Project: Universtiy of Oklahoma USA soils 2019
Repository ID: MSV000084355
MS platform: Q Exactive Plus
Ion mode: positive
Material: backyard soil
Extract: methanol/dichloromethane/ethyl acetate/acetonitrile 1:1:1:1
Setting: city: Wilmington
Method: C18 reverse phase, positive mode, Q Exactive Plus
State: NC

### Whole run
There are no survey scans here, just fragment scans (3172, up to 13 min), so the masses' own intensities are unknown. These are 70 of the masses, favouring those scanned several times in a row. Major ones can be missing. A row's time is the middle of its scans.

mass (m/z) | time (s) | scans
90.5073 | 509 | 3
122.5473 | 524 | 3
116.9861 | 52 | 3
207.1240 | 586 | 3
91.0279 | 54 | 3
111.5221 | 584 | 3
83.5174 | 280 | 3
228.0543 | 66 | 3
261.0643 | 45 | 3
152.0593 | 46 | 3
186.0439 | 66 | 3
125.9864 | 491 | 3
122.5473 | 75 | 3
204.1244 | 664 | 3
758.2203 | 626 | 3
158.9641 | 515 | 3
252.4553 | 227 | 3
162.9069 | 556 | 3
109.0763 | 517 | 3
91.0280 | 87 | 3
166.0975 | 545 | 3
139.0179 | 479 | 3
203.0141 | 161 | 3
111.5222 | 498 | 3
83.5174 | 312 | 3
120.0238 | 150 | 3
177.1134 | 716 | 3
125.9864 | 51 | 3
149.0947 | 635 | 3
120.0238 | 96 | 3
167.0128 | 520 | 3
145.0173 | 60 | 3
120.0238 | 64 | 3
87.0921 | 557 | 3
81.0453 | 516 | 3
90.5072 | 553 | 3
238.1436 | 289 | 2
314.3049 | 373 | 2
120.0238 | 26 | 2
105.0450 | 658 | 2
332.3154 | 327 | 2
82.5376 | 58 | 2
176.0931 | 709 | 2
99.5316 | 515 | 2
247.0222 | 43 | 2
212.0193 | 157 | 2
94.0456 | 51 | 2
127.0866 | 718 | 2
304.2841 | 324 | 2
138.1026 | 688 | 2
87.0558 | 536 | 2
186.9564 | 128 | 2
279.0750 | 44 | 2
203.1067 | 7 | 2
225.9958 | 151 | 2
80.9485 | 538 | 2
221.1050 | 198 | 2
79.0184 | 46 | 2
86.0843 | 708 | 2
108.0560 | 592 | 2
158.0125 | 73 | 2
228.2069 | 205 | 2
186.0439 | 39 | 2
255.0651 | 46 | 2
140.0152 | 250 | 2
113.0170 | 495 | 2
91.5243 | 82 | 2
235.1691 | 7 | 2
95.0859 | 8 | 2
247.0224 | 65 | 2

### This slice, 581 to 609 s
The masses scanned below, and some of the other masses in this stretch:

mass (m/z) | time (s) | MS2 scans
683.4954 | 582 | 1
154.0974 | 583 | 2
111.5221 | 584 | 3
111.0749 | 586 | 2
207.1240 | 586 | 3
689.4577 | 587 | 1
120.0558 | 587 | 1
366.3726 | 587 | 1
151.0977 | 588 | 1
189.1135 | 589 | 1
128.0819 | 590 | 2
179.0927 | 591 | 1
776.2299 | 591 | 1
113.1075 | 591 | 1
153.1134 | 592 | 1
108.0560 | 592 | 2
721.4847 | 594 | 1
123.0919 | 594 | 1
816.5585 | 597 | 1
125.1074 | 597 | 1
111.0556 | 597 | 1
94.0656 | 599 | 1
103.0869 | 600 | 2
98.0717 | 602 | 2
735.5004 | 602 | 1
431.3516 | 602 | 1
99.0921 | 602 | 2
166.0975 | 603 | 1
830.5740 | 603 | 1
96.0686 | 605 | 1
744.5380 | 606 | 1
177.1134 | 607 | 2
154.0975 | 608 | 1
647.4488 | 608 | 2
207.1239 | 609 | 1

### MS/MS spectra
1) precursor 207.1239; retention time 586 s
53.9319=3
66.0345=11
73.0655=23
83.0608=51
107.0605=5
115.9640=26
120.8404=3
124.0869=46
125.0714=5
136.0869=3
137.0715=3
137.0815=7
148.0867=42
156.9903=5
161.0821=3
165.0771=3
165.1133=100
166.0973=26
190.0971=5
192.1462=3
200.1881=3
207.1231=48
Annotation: Composition C10H15N4O+; not identified further. (p = 0.95).
Assigned peaks: 207.1231 = C10H15N4O+ precursor | 190.0971 = C10H12N3O+ loss of NH3 | 166.0973 = C8H12N3O+ loss of C2H3N | 165.1133 = C8H13N4+ loss of C2H2O | 148.0867 = C8H10N3+ loss of C2H5NO | 137.0815 = C6H9N4+ loss of C4H6O | 125.0714 = C6H9N2O+ loss of C4H6N2 | 124.0869 = C6H10N3+ loss of C4H5NO | 107.0605 = C6H7N2+ | 83.0608 = C4H7N2+ | 73.0655 = C4H9O+ | 66.0345 = C4H4N+

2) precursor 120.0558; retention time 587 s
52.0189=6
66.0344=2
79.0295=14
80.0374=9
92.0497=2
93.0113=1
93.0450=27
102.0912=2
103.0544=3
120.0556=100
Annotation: Composition C6H6N3+; not identified further. (p = 1.00).
Assigned peaks: 120.0556 = C6H6N3+ precursor | 93.0450 = C5H5N2+ loss of HCN | 80.0374 = C4H4N2+• | 79.0295 = C4H3N2+ loss of C2H3N | 66.0344 = C4H4N+ loss of C2H2N2 | 52.0189 = C3H2N+ loss of C3H4N2

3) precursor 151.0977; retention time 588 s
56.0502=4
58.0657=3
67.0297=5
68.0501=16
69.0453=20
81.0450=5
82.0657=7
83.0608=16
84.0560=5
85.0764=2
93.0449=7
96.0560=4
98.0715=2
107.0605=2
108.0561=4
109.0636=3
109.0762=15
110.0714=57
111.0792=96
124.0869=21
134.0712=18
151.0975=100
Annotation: Composition C7H11N4+; not identified further. (p = 0.99).
Assigned peaks: 151.0975 = C7H11N4+ precursor | 134.0712 = C7H8N3+ loss of NH3 | 124.0869 = C6H10N3+ loss of HCN | 110.0714 = C5H8N3+ loss of C2H3N | 109.0762 = C6H9N2+ loss of CH2N2 | 108.0561 = C5H6N3+ loss of C2H5N | 96.0560 = C4H6N3+ loss of C3H5N | 93.0449 = C5H5N2+ loss of C2H6N2 | 84.0560 = C3H6N3+ loss of C4H5N | 83.0608 = C4H7N2+ loss of C3H4N2 | 82.0657 = C5H8N+ loss of C2H3N3 | 81.0450 = C4H5N2+ loss of C3H6N2 | 69.0453 = C3H5N2+ loss of C4H6N2 | 68.0501 = C4H6N+ loss of C3H5N3 | 67.0297 = C3H3N2+ loss of C4H8N2 | 56.0502 = C3H6N+ loss of C4H5N3

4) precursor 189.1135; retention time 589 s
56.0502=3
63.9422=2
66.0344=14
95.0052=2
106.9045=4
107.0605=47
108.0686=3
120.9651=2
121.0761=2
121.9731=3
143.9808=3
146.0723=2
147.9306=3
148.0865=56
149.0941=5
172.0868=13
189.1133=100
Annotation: Composition C10H13N4+; not identified further. (p = 0.99).
Assigned peaks: 189.1133 = C10H13N4+ precursor | 172.0868 = C10H10N3+ loss of NH3 | 148.0865 = C8H10N3+ loss of C2H3N | 107.0605 = C6H7N2+ loss of C4H6N2 | 66.0344 = C4H4N+ | 56.0502 = C3H6N+

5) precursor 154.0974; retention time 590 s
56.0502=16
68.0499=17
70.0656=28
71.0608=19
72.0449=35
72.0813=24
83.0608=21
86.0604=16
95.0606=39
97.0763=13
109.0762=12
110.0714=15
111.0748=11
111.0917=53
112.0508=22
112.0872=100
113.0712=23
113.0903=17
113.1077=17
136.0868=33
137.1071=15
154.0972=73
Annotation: C7H12N3O+; most likely C7H11N3O as [M+H]+. No structure assigned. (p = 0.88).
Assigned peaks: 154.0972 = C7H12N3O+ precursor | 136.0868 = C7H10N3+ loss of H2O | 113.0712 = C5H9N2O+ loss of C2H3N | 112.0872 = C5H10N3+ loss of C2H2O | 112.0508 = C4H6N3O+ loss of C3H6 | 111.0917 = C6H11N2+ loss of HNCO | 110.0714 = C5H8N3+ loss of C2H4O | 109.0762 = C6H9N2+ loss of CH3NO | 97.0763 = C5H9N2+ loss of C2H3NO | 95.0606 = C5H7N2+ loss of C2H5NO | 86.0604 = C4H8NO+ loss of C3H4N2 | 83.0608 = C4H7N2+ loss of C3H5NO | 72.0813 = C4H10N+ loss of C3H2N2O | 72.0449 = C3H6NO+ loss of C4H6N2 | 71.0608 = C3H7N2+ loss of C4H5NO | 70.0656 = C4H8N+ loss of C3H4N2O | 68.0499 = C4H6N+ loss of C3H6N2O | 56.0502 = C3H6N+ loss of C4H6N2O
Structure candidates for C7H11N3O [M+H]+, most likely first: N-Acetylhistamine, CC(=O)NCCc1c[nH]cn1, p=0.37 | other, p=0.63

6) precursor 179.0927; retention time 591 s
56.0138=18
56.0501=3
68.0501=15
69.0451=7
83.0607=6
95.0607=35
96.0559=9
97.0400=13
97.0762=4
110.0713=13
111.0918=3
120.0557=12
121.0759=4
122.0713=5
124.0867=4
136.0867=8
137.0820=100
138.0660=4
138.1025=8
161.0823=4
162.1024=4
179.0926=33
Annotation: Composition C8H11N4O+; not identified further. (p = 0.98).
Assigned peaks: 179.0926 = C8H11N4O+ precursor | 138.0660 = C6H8N3O+ loss of C2H3N | 137.0820 = C6H9N4+ loss of C2H2O | 136.0867 = C7H10N3+ loss of HNCO | 124.0867 = C6H10N3+ loss of C2HNO | 122.0713 = C6H8N3+ loss of C2H3NO | 121.0759 = C7H9N2+ loss of CH2N2O | 120.0557 = C6H6N3+ loss of C2H5NO | 110.0713 = C5H8N3+ loss of C3H3NO | 97.0762 = C5H9N2+ loss of C3H2N2O | 97.0400 = C4H5N2O+ loss of C4H6N2 | 96.0559 = C4H6N3+ loss of C4H5NO | 95.0607 = C5H7N2+ loss of C3H4N2O | 83.0607 = C4H7N2+ loss of C4H4N2O | 69.0451 = C3H5N2+ | 68.0501 = C4H6N+ | 56.0138 = C2H2NO+

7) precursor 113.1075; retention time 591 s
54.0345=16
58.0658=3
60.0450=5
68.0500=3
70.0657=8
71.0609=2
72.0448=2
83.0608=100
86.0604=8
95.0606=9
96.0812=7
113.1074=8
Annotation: Composition C6H13N2+; not identified further. (p = 1.00).
Assigned peaks: 113.1074 = C6H13N2+ precursor | 96.0812 = C6H10N+ loss of NH3 | 83.0608 = C4H7N2+ loss of C2H6 | 70.0657 = C4H8N+ loss of C2H5N | 54.0345 = C3H4N+ loss of C3H9N

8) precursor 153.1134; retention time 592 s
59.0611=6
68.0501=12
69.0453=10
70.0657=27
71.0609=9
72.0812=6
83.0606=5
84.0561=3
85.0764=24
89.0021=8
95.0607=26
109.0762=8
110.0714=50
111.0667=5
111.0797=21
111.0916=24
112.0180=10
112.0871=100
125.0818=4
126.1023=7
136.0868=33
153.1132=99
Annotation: Composition C7H13N4+; not identified further. (p = 1.00).
Assigned peaks: 153.1132 = C7H13N4+ precursor | 136.0868 = C7H10N3+ loss of NH3 | 126.1023 = C6H12N3+ loss of HCN | 112.0871 = C5H10N3+ loss of C2H3N | 111.0916 = C6H11N2+ loss of CH2N2 | 111.0667 = C4H7N4+ loss of C3H6 | 110.0714 = C5H8N3+ loss of C2H5N | 109.0762 = C6H9N2+ loss of CH4N2 | 95.0607 = C5H7N2+ loss of C2H6N2 | 85.0764 = C4H9N2+ loss of C3H4N2 | 83.0606 = C4H7N2+ loss of C3H6N2 | 72.0812 = C4H10N+ loss of C3H3N3 | 71.0609 = C3H7N2+ loss of C4H6N2 | 70.0657 = C4H8N+ loss of C3H5N3 | 69.0453 = C3H5N2+ loss of C4H8N2 | 68.0501 = C4H6N+ loss of C3H7N3 | 59.0611 = C2H7N2+ loss of C5H6N2

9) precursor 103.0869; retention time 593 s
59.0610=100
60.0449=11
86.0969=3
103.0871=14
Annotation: C4H11N2O+; most likely C4H10N2O as [M+H]+. No structure assigned. (p = 0.92).
Assigned peaks: 103.0871 = C4H11N2O+ precursor | 60.0449 = C2H6NO+ loss of C2H5N | 59.0610 = C2H7N2+ loss of C2H4O
Structure candidates for C4H10N2O [M+H]+, most likely first: 2,5-dimethyl-1,3,4-oxadiazolidine, CC1NNC(C)O1, p=0.09 | 3,5-dimethyl-1,2,4-oxadiazolidine, CC1NOC(C)N1, p=0.03 | other, p=0.88

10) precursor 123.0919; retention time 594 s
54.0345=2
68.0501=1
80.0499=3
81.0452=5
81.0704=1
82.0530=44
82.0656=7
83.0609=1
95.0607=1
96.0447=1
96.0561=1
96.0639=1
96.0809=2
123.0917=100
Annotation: Composition C7H11N2+; not identified further. (p = 1.00).
Assigned peaks: 123.0917 = C7H11N2+ precursor | 82.0656 = C5H8N+ loss of C2H3N | 81.0452 = C4H5N2+ loss of C3H6 | 80.0499 = C5H6N+ loss of C2H5N | 54.0345 = C3H4N+ loss of C4H7N

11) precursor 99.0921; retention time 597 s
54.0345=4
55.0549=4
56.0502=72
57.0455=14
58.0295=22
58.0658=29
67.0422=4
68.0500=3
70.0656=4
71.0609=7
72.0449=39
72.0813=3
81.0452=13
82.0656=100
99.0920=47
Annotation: Composition C5H11N2+; not identified further. (p = 0.99).
Assigned peaks: 99.0920 = C5H11N2+ precursor | 82.0656 = C5H8N+ loss of NH3 | 71.0609 = C3H7N2+ loss of C2H4 | 70.0656 = C4H8N+ loss of CH3N | 58.0658 = C3H8N+ loss of C2H3N | 57.0455 = C2H5N2+ loss of C3H6 | 56.0502 = C3H6N+ loss of C2H5N

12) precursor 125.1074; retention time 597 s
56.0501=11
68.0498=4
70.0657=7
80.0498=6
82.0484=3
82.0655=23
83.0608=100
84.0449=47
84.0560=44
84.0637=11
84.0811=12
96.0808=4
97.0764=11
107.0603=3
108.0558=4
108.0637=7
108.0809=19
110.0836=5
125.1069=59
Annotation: Composition C7H13N2+; not identified further. (p = 0.98).
Assigned peaks: 125.1069 = C7H13N2+ precursor | 108.0809 = C7H10N+ loss of NH3 | 97.0764 = C5H9N2+ loss of C2H4 | 84.0811 = C5H10N+ loss of C2H3N | 83.0608 = C4H7N2+ loss of C3H6 | 82.0655 = C5H8N+ loss of C2H5N | 80.0498 = C5H6N+ loss of C2H7N | 70.0657 = C4H8N+ loss of C3H5N | 56.0501 = C3H6N+ loss of C4H7N

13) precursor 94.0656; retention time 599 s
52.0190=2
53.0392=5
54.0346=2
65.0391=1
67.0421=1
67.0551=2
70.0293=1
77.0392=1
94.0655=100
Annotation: Composition C6H8N+; not identified further. (p = 0.98).
Assigned peaks: 94.0655 = C6H8N+ precursor | 77.0392 = C6H5+ loss of NH3 | 67.0551 = C5H7+ loss of HCN | 65.0391 = C5H5+ loss of CH3N | 54.0346 = C3H4N+ loss of C3H4 | 53.0392 = C4H5+ loss of C2H3N | 52.0190 = C3H2N+ loss of C3H6

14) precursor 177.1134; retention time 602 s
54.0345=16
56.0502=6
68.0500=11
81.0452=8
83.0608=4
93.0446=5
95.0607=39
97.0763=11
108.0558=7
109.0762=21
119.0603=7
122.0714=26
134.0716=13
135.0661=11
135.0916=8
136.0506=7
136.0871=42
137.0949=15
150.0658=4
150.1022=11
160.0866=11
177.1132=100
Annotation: Composition C9H13N4+; not identified further. (p = 1.00).
Assigned peaks: 177.1132 = C9H13N4+ precursor | 160.0866 = C9H10N3+ loss of NH3 | 150.1022 = C8H12N3+ loss of HCN | 137.0949 = C7H11N3+• | 136.0871 = C7H10N3+ loss of C2H3N | 135.0916 = C8H11N2+ loss of CH2N2 | 135.0661 = C6H7N4+ loss of C3H6 | 134.0716 = C7H8N3+ loss of C2H5N | 122.0714 = C6H8N3+ loss of C3H5N | 119.0603 = C7H7N2+ loss of C2H6N2 | 109.0762 = C6H9N2+ loss of C3H4N2 | 108.0558 = C5H6N3+ loss of C4H7N | 97.0763 = C5H9N2+ loss of C4H4N2 | 95.0607 = C5H7N2+ loss of C4H6N2 | 93.0446 = C5H5N2+ loss of C4H8N2 | 83.0608 = C4H7N2+ loss of C5H6N2 | 81.0452 = C4H5N2+ loss of C5H8N2 | 68.0500 = C4H6N+ | 56.0502 = C3H6N+ | 54.0345 = C3H4N+

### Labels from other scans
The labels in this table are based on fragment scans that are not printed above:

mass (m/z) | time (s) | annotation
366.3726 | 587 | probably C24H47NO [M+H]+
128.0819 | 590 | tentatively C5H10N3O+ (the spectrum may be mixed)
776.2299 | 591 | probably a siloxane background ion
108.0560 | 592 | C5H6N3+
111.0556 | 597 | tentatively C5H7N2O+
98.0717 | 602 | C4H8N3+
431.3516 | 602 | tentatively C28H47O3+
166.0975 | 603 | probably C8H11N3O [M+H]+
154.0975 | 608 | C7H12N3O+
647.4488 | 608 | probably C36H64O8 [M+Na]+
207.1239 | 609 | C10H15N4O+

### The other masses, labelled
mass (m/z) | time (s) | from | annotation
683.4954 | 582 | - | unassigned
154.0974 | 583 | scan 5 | probably C7H11N3O [M+H]+
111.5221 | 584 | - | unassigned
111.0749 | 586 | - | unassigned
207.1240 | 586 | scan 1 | C10H15N4O+
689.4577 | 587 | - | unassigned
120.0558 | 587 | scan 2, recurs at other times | C6H6N3+ (perhaps background, or a peak's tail)
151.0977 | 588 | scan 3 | C7H11N4+
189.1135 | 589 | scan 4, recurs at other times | C10H13N4+ (perhaps background, or a peak's tail)
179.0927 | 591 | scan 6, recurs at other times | C8H11N4O+ (perhaps background, or a peak's tail)
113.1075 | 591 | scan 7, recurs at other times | C6H13N2+ (perhaps background, or a peak's tail)
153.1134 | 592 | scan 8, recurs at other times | C7H13N4+ (perhaps background, or a peak's tail)
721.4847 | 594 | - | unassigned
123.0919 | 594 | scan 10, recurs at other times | C7H11N2+ (perhaps background, or a peak's tail)
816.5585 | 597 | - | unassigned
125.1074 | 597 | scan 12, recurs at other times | C7H13N2+ (perhaps background, or a peak's tail)
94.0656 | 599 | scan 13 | C6H8N+
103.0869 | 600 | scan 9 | probably C4H10N2O [M+H]+
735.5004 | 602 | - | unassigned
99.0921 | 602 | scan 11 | C5H11N2+
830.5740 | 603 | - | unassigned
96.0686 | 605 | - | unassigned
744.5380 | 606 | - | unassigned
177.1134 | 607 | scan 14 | C9H13N4+